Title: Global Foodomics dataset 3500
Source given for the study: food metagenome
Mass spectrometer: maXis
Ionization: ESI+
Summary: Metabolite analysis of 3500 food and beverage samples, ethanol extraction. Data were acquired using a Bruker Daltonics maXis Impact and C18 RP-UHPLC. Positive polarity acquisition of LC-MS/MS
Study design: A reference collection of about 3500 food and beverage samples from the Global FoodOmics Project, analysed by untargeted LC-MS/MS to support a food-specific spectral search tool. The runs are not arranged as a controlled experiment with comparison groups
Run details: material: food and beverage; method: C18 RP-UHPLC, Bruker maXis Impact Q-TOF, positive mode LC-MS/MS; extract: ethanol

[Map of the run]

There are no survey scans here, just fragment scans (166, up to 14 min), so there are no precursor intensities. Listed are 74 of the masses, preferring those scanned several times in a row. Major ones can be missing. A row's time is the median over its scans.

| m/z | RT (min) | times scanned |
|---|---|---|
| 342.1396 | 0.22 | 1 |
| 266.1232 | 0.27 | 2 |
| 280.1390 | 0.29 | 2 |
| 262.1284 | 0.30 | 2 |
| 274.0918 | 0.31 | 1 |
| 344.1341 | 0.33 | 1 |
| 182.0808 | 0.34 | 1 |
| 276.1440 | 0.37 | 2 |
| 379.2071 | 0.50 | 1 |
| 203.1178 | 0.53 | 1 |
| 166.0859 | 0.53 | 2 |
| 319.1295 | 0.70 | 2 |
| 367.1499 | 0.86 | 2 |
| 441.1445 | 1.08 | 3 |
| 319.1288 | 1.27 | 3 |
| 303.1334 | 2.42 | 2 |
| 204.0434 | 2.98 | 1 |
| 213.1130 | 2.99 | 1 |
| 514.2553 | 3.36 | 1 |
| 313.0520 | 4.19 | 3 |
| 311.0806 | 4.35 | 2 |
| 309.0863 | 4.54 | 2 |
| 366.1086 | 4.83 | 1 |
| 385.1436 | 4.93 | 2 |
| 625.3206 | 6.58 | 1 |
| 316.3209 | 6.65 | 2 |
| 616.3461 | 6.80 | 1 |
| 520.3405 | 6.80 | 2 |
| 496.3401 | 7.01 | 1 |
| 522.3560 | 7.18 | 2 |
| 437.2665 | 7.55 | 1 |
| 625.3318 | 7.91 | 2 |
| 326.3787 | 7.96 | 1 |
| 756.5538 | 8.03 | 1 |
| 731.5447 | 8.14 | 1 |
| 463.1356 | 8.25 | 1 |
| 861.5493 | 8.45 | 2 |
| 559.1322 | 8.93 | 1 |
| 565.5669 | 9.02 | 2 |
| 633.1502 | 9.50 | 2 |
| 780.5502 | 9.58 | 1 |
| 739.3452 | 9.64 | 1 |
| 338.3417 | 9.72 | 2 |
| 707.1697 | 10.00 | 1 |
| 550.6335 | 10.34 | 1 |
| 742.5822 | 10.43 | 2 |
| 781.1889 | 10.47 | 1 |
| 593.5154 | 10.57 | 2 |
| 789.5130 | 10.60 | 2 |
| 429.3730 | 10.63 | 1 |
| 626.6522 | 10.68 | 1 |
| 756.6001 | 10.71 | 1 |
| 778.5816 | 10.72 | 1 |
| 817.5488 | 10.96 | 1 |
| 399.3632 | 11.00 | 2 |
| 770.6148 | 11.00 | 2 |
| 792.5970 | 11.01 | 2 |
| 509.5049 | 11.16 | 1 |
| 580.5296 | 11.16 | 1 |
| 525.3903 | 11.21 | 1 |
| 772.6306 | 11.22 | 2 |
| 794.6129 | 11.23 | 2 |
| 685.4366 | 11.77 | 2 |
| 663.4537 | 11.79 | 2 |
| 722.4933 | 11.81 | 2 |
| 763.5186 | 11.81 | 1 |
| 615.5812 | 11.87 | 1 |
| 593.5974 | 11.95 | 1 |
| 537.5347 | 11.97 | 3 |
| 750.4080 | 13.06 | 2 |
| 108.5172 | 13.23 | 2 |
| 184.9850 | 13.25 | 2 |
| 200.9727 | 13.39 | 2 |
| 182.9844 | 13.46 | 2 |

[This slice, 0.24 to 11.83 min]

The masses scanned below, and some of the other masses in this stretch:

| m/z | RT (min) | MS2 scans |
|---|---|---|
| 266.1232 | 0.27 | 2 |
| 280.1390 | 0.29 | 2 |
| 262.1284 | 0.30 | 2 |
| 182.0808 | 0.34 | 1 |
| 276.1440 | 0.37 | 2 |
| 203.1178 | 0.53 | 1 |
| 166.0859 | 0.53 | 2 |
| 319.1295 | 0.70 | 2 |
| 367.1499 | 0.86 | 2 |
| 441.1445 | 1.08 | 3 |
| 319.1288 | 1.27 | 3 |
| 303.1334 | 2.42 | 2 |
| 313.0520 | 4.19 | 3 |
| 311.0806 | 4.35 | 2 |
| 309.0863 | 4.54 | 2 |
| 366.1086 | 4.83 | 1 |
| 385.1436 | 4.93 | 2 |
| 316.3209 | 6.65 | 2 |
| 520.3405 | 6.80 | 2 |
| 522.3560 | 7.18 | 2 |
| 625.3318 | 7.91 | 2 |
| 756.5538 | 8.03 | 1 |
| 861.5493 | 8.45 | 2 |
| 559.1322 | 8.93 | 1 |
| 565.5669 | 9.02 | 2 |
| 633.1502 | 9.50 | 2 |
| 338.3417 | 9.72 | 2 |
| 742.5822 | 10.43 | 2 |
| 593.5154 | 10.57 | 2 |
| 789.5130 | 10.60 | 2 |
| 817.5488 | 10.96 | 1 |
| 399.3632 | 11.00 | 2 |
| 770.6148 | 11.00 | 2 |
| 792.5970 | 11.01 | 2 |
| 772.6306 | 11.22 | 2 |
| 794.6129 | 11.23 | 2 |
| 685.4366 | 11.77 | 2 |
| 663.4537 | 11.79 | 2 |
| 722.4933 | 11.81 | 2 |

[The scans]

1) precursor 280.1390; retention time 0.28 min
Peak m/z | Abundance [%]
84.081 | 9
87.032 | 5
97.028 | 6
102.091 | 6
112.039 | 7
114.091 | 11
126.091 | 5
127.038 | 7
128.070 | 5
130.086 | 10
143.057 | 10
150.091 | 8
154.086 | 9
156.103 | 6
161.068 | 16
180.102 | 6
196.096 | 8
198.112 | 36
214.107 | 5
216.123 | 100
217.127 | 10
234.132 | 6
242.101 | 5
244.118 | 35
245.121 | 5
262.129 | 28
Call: Level 3: related to the [M+H]+ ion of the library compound, CC(C)(C)C(N)C(=O)OCC(=O)C(O)C(O)C(O)CO, with -CH2 (-14.0157 Da). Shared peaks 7, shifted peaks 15. Ion C11H22NO7+, neutral C11H21NO7. The formula is firmer than the structure.
Peak assignments:
84.081 C5H10N+
97.028 C5H5O2+
102.091 C5H12NO+
114.091 C6H12NO+
130.086 C6H12NO2+
150.091 C9H12NO+
154.086 C8H12NO2+
196.096 C10H14NO3+
198.112 C10H16NO3+
216.123 C10H18NO4+ (CH2O2 + H2O lost)
234.132 C10H20NO5+ (CH2O2 lost)
244.118 C11H18NO5+ (2 H2O lost)
262.129 C11H20NO6+ (H2O lost)

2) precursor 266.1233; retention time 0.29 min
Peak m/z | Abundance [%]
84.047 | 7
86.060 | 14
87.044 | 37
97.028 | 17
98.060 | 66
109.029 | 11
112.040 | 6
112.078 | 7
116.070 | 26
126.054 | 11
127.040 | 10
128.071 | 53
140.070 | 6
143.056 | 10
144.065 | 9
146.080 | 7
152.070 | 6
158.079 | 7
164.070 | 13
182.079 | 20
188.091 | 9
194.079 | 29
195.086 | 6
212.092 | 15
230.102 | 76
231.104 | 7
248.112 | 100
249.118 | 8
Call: Ion C10H20NO7+, likely [M+H]+ of C10H19NO7; structure open. Confidence 0.96. Likely class: Carboxylic acids and derivatives.
Peak assignments:
86.060 C4H8NO+
87.044 C4H7O2+
97.028 C5H5O2+
98.060 C5H8NO+
112.040 C5H6NO2+
116.070 C5H10NO2+
126.054 C6H8NO2+
128.071 C6H10NO2+
140.070 C7H10NO2+
144.065 C6H10NO3+
146.080 C6H12NO3+
152.070 C8H10NO2+
164.070 C9H10NO2+
188.091 C8H14NO4+ (C2H6O3 lost)
195.086 C7H15O6+ (C3H5NO lost)
212.092 C10H14NO4+ (3 H2O lost)
230.102 C10H16NO5+ (2 H2O lost)
248.112 C10H18NO6+ (H2O lost)
Possible structures for C10H19NO7 [M+H]+ (probability):
1-[(3-carboxypropyl)amino]-1-deoxy-fructofuranose, O=C(O)CCCNCC1(O)OC(CO)C(O)C1O 0.30
O=C(O)CCCNCC1(O)OCC(O)C(O)C1O 0.09
O=C(O)CCCNC1C(O)OC(CO)C(O)C1O 0.06
O=C(O)CCCNCC(=O)C(O)C(O)C(O)CO 0.04
O=C(O)CCCNCC1OC(O)(CO)C(O)C1O 0.03
something else 0.48

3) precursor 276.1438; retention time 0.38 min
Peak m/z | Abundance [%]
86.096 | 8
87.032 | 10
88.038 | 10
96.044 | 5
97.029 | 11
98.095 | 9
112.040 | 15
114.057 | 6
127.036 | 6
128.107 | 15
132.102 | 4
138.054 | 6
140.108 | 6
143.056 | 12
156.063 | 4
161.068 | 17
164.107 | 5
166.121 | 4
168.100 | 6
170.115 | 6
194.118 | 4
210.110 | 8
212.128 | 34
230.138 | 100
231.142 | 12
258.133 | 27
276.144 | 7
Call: Composition C12H22NO6+; not identified further. Confidence 1.00. Likely class: Carboxylic acids and derivatives.
Peak assignments:
86.096 C5H12N+
96.044 C5H6NO+
97.029 C5H5O2+
98.095 C6H12N+
112.040 C5H6NO2+
128.107 C7H14NO+
132.102 C6H14NO2+
138.054 C7H8NO2+
140.108 C8H14NO+
164.107 C10H14NO+
194.118 C11H16NO2+
212.128 C11H18NO3+ (CH2O2 + H2O lost)
230.138 C11H20NO4+ (CH2O2 lost)
258.133 C12H20NO5+ (H2O lost)
276.144 precursor
Possible structures for C12H23NO7 [M+H-H2O]+ (probability):
CC(C)CC(NCC(=O)C(O)C(O)C(O)CO)C(=O)O 0.18
CC(C)CC(NC(C=O)C(O)C(O)C(O)CO)C(=O)O 0.16
something else 0.66

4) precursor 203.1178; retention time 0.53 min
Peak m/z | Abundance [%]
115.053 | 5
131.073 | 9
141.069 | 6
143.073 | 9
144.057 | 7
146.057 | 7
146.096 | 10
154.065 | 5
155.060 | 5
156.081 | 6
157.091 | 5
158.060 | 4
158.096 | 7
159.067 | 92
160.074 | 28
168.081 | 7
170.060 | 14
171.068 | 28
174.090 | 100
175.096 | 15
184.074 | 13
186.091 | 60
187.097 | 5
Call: Ion C12H15N2O+, likely [M+H]+ of C12H14N2O; structure open. Confidence 0.99.
Peak assignments:
115.053 C9H7+ (C3H8N2O lost)
141.069 C11H9+ (CH6N2O lost)
146.096 C10H12N+ (C2H3NO lost)
154.065 C11H8N+
155.060 C10H7N2+
158.060 C10H8NO+ (C2H7N lost)
158.096 C11H12N+ (CH3NO lost)
159.067 C10H9NO+•
168.081 C12H10N+ (H2O + NH3 lost)
171.068 C11H9NO+•
174.090 C11H12NO+ (CH3N lost)
186.091 C12H12NO+ (NH3 lost)
Possible structures for C12H14N2O [M+H]+ (probability):
1-methyl-2,3,4,9-tetrahydro-1H-pyrido[3,4-b]indol-6-ol, CC1NCCc2c1[nH]c1ccc(O)cc21 0.24
Tetrahydroharmol, CC1NCCc2c1[nH]c1cc(O)ccc21 0.13
1,2,3,4,5,6-hexahydroazepino[4,5-b]indol-10-ol, Oc1cccc2[nH]c3c(c12)CCNCC3 0.03
something else 0.60

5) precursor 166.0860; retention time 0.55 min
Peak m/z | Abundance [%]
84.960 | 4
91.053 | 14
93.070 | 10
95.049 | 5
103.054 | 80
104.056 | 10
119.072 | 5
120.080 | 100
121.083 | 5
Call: [M+H]+ of Phenylalanine (C9H11NO2); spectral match. NC(Cc1ccccc1)C(=O)O.
Peak assignments:
93.070 C7H9+ from *Cc1ccccc1
103.054 C8H7+ (CH5NO2 lost)
120.080 C8H10N+ phenylalanine immonium

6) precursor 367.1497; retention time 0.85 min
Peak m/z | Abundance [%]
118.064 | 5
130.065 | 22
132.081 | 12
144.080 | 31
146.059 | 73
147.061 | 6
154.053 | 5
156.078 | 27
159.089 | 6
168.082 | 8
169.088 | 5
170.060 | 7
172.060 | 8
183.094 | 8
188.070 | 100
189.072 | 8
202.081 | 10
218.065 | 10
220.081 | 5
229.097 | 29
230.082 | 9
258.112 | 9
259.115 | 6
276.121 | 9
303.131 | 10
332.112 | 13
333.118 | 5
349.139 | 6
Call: Formula C17H22N2O7, ion [M+H]+. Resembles 1-beta-D-Glucopyranosyl-L-tryptophan (NC(Cc1cn(C2OC(CO)C(O)C(O)C2O)c2ccccc12)C(=O)O) but not peak for peak; possibly an isomer. (Nucleosides, nucleotides, and analogues > Nucleoside and nucleotide analogues).
Peak assignments:
118.064 C8H8N+
130.065 C9H8N+
132.081 C9H10N+
144.080 C10H10N+
146.059 C9H8NO+
170.060 C11H8NO+
172.060 C7H10NO4+
188.070 C11H10NO2+
218.065 C8H12NO6+
220.081 C8H14NO6+
229.097 C13H13N2O2+
258.112 C15H16NO3+
276.121 C15H18NO4+ (C2H5NO3 lost)
332.112 C17H18NO6+ (H2O + NH3 lost)

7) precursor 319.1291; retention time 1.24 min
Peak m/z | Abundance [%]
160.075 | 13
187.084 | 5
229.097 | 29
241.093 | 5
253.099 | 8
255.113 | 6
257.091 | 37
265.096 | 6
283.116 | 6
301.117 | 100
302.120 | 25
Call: Ion C16H19N2O5+, likely [M+H]+ of C16H18N2O5; structure open. Confidence 0.83.
Peak assignments:
160.075 C10H10NO+
229.097 C13H13N2O2+ (C3H6O3 lost)
257.091 C14H13N2O3+ (C2H6O2 lost)
265.096 C16H13N2O2+ (3 H2O lost)
301.117 C16H17N2O4+ (H2O lost)

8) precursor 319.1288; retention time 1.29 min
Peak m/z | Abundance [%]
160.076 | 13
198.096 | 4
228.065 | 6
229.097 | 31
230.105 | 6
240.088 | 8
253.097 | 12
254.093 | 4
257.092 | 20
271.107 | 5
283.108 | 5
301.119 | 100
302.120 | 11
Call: Ion C16H19N2O5+, likely [M+H]+ of C16H18N2O5; structure open. Confidence 0.84.
Peak assignments:
160.076 C10H10NO+
228.065 C13H10NO3+ (C3H9NO2 lost)
229.097 C13H13N2O2+ (C3H6O3 lost)
253.097 C15H13N2O2+
257.092 C14H13N2O3+ (C2H6O2 lost)
271.107 C15H15N2O3+ (CH4O2 lost)
283.108 C16H15N2O3+ (2 H2O lost)
301.119 C16H17N2O4+ (H2O lost)

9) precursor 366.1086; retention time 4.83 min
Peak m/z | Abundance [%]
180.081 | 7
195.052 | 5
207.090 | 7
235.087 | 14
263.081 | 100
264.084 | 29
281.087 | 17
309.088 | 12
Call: Ion C19H16N3O5+, likely [M+H]+ of C19H15N3O5; structure open. Confidence 0.94.
Peak assignments:
180.081 C13H10N+
207.090 C14H11N2+
235.087 C15H11N2O+
263.081 C16H11N2O2+
Possible structures for C19H15N3O5 [M+H]+ (probability):
O=C(O)CNC(=O)c1cc2c([nH]c3ccccc32)c(-c2ccc(CO)o2)n1 (in silico) 0.18
something else 0.82

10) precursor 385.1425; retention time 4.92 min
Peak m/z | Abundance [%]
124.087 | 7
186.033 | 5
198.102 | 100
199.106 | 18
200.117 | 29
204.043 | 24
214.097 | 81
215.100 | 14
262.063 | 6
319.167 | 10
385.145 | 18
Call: Ion C18H21N6O2S+, likely [M+H]+ of C18H20N6O2S; structure open. Confidence 0.97. Likely class: Benzene and substituted derivatives.
Peak assignments:
124.087 C6H10N3+
198.102 C12H12N3+
200.117 C12H14N3+
214.097 C12H12N3O+
262.063 C12H12N3O2S+
319.167 C18H19N6+ (H2O2S lost)
385.145 precursor
Possible structures for C18H20N6O2S [M+H]+ (probability):
Cc1cc(C)nc(Nc2ccc(S(=O)(=O)Nc3nc(C)cc(C)n3)cc2)n1 (in silico) 0.23
something else 0.77

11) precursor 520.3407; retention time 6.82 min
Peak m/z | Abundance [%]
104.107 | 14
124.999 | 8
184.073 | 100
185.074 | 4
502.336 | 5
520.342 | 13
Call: Level 3: LPC 18:2 | C26H50NO7P | [M+H]+. Double-bond position and branching are not determined.
Peak assignments:
104.107 C5H14NO+
124.999 C2H6O4P+
184.073 C5H15NO4P+
520.342 precursor

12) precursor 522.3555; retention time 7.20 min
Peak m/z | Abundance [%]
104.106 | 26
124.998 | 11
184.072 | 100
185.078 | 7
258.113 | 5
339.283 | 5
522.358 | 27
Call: LPC 18:1, C26H52NO7P, [M+H]+; lysophosphatidylcholine by its class-specific fragments.
Peak assignments:
184.072 C5H15NO4P+
522.358 precursor

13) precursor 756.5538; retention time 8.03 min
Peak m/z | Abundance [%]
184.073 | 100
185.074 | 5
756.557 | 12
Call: Ion C42H79NO8P+, likely [M+H]+ of C42H78NO8P; structure open. Confidence 0.98. Likely class: Glycerophospholipids.
Peak assignments:
184.073 C5H15NO4P+
756.557 precursor

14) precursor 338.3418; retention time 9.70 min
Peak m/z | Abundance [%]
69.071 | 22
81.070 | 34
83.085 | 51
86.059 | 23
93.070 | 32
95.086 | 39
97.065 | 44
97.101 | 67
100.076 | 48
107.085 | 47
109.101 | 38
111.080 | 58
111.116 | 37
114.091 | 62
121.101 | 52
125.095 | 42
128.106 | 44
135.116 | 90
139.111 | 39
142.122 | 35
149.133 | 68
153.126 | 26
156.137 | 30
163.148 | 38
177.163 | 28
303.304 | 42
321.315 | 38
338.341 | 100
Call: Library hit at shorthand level: FA 22:1 amide | C22H43NO | [M+H]+. The chain is known only by its carbons and double bonds.
Peak assignments:
81.070 C6H9+
83.085 C6H11+
86.059 C4H8NO+
93.070 C7H9+
95.086 C7H11+
97.065 C6H9O+
97.101 C7H13+
100.076 C5H10NO+
107.085 C8H11+
109.101 C8H13+
111.080 C7H11O+
111.116 C8H15+
114.091 C6H12NO+
121.101 C9H13+
125.095 C8H13O+
128.106 C7H14NO+
135.116 C10H15+
139.111 C9H15O+
142.122 C8H16NO+
149.133 C11H17+
153.126 C10H17O+
156.137 C9H18NO+
163.148 C12H19+
177.163 C13H21+
303.304 C22H39+ (H2O + NH3 lost)
321.315 C22H41O+ (NH3 lost)
338.341 precursor

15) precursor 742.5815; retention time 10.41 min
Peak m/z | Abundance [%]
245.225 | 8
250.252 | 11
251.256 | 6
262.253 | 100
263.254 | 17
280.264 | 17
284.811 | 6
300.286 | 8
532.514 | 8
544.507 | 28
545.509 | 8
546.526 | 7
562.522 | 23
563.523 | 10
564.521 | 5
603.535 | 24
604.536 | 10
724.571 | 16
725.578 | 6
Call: Ion C42H80NO9+, likely [M+H]+ of C42H79NO9; structure open. Confidence 0.98. Likely class: Sphingolipids.
Peak assignments:
245.225 C18H29+
250.252 C17H32N+
262.253 C18H32N+
544.507 C36H66NO2+
603.535 C39H71O4+
724.571 C42H78NO8+ (H2O lost)

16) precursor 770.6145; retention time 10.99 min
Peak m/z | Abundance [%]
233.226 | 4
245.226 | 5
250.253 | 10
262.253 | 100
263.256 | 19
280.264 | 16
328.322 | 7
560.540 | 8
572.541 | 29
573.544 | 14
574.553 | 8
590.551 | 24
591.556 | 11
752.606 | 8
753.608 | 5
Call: [M+H]+ of HexCer 38:2;O3, C44H83NO9. Confidence 0.99.
Peak assignments:
233.226 C17H29+
245.226 C18H29+
250.253 C17H32N+
262.253 C18H32N+
280.264 C18H34NO+
560.540 C37H70NO2+
572.541 C38H70NO2+
574.553 C38H72NO2+
590.551 C38H72NO3+

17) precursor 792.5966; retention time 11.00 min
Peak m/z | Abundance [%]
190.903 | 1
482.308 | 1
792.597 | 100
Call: Appears at about the same time as scan 16, and together they fit one molecule, C44H83NO9, as [M+H]+ there and [M+Na]+ here. [M+Na]+ of HexCer 38:2;O3, C44H83NO9. This ion alone may not settle the call. Confidence 0.93.

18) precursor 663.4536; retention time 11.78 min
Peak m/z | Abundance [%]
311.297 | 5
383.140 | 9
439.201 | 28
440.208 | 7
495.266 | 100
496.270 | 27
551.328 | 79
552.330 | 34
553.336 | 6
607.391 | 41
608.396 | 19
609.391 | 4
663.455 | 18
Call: C42H63O4P, seen as [M+H]+. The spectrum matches Tris(2,4-di-tert-butylphenyl)phosphate, CC(C)(C)c1ccc(OP(=O)(Oc2ccc(C(C)(C)C)cc2C(C)(C)C)Oc2ccc(C(C)(C)C)cc2C(C)(C)C)c(C(C)(C)C)c1 (MSI level 2). Compound class: Organic acids and derivatives > Organic phosphoric acids and derivatives.
Peak assignments:
383.140 C22H24O4P+
439.201 C26H32O4P+
495.266 C30H40O4P+
551.328 C34H48O4P+
607.391 C38H56O4P+ (C4H8 lost)
663.455 precursor

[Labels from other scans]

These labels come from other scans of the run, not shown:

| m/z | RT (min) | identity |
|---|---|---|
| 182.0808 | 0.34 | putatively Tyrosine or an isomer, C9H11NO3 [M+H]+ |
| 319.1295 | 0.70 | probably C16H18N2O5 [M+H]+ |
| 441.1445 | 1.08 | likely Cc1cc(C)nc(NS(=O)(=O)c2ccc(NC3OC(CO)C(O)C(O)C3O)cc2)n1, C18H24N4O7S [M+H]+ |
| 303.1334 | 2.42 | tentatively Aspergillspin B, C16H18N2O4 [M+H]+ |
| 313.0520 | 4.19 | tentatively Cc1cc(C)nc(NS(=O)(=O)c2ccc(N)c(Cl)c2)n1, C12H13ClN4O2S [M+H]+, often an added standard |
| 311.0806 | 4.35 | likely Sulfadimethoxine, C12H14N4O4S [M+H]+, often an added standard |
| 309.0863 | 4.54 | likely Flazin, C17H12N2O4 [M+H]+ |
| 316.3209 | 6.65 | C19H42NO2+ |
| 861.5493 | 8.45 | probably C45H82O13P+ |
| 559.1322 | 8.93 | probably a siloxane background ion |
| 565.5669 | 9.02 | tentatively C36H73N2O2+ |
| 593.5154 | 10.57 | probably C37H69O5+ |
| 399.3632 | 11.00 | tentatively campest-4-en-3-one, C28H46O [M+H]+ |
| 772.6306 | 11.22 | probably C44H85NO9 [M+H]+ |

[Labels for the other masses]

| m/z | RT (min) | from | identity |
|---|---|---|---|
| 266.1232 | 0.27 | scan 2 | probably C10H19NO7 [M+H]+ |
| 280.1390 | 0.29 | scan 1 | probably C11H21NO7 [M+H]+ |
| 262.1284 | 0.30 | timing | probably [M+H-H2O]+ of the molecule that gives 280.1390 (C11H21NO7) |
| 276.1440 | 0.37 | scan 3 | C12H22NO6+ |
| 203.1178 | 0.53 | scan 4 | probably C12H14N2O [M+H]+ |
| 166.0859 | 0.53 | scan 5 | putatively Phenylalanine, C9H11NO2 [M+H]+ |
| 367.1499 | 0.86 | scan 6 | tentatively 1-beta-D-Glucopyranosyl-L-tryptophan or an isomer, C17H22N2O7 [M+H]+ |
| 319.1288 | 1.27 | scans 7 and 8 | probably C16H18N2O5 [M+H]+ |
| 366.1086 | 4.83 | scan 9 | probably C19H15N3O5 [M+H]+ |
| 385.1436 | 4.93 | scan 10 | probably C18H20N6O2S [M+H]+ |
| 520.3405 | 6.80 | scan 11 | LPC 18:2, C26H50NO7P [M+H]+ |
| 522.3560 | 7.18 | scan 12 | LPC 18:1, C26H52NO7P [M+H]+ |
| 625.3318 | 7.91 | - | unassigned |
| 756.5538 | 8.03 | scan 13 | probably C42H78NO8P [M+H]+ |
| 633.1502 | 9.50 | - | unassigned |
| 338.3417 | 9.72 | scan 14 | putatively FA 22:1 amide, C22H43NO [M+H]+, usually a lab contaminant |
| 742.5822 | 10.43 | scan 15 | probably C42H79NO9 [M+H]+ |
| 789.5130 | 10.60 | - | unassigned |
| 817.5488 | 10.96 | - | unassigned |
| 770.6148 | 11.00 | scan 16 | HexCer 38:2;O3, C44H83NO9 [M+H]+ |
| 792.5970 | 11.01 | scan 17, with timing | probably [M+Na]+ of the molecule that gives 770.6148 (HexCer 38:2;O3) |
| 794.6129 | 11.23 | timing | probably [M+Na]+ of the molecule that gives 772.6306 (C44H85NO9) |
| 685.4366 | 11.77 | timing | probably [M+Na]+ of the molecule that gives 663.4537 (putatively Tris(2,4-di-tert-butylphenyl)phosphate), usually a lab contaminant |
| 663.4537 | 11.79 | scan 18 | putatively Tris(2,4-di-tert-butylphenyl)phosphate, C42H63O4P [M+H]+, usually a lab contaminant |
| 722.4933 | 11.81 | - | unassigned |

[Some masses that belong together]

- At 0.29 min, 2 masses probably come from one molecule, C11H21NO7: 280.1390 [M+H]+ and 262.1284 [M+H-H2O]+.
- At 11.00 min, 2 masses probably come from one molecule, HexCer 38:2;O3 (C44H83NO9): 770.6148 [M+H]+ and 792.5970 [M+Na]+.
- At 11.22 min, 2 masses probably come from one molecule, C44H85NO9: 772.6306 [M+H]+ and 794.6129 [M+Na]+.
- At 11.79 min, 2 masses probably come from one molecule, putatively Tris(2,4-di-tert-butylphenyl)phosphate (C42H63O4P), usually a lab contaminant: 663.4537 [M+H]+ and 685.4366 [M+Na]+.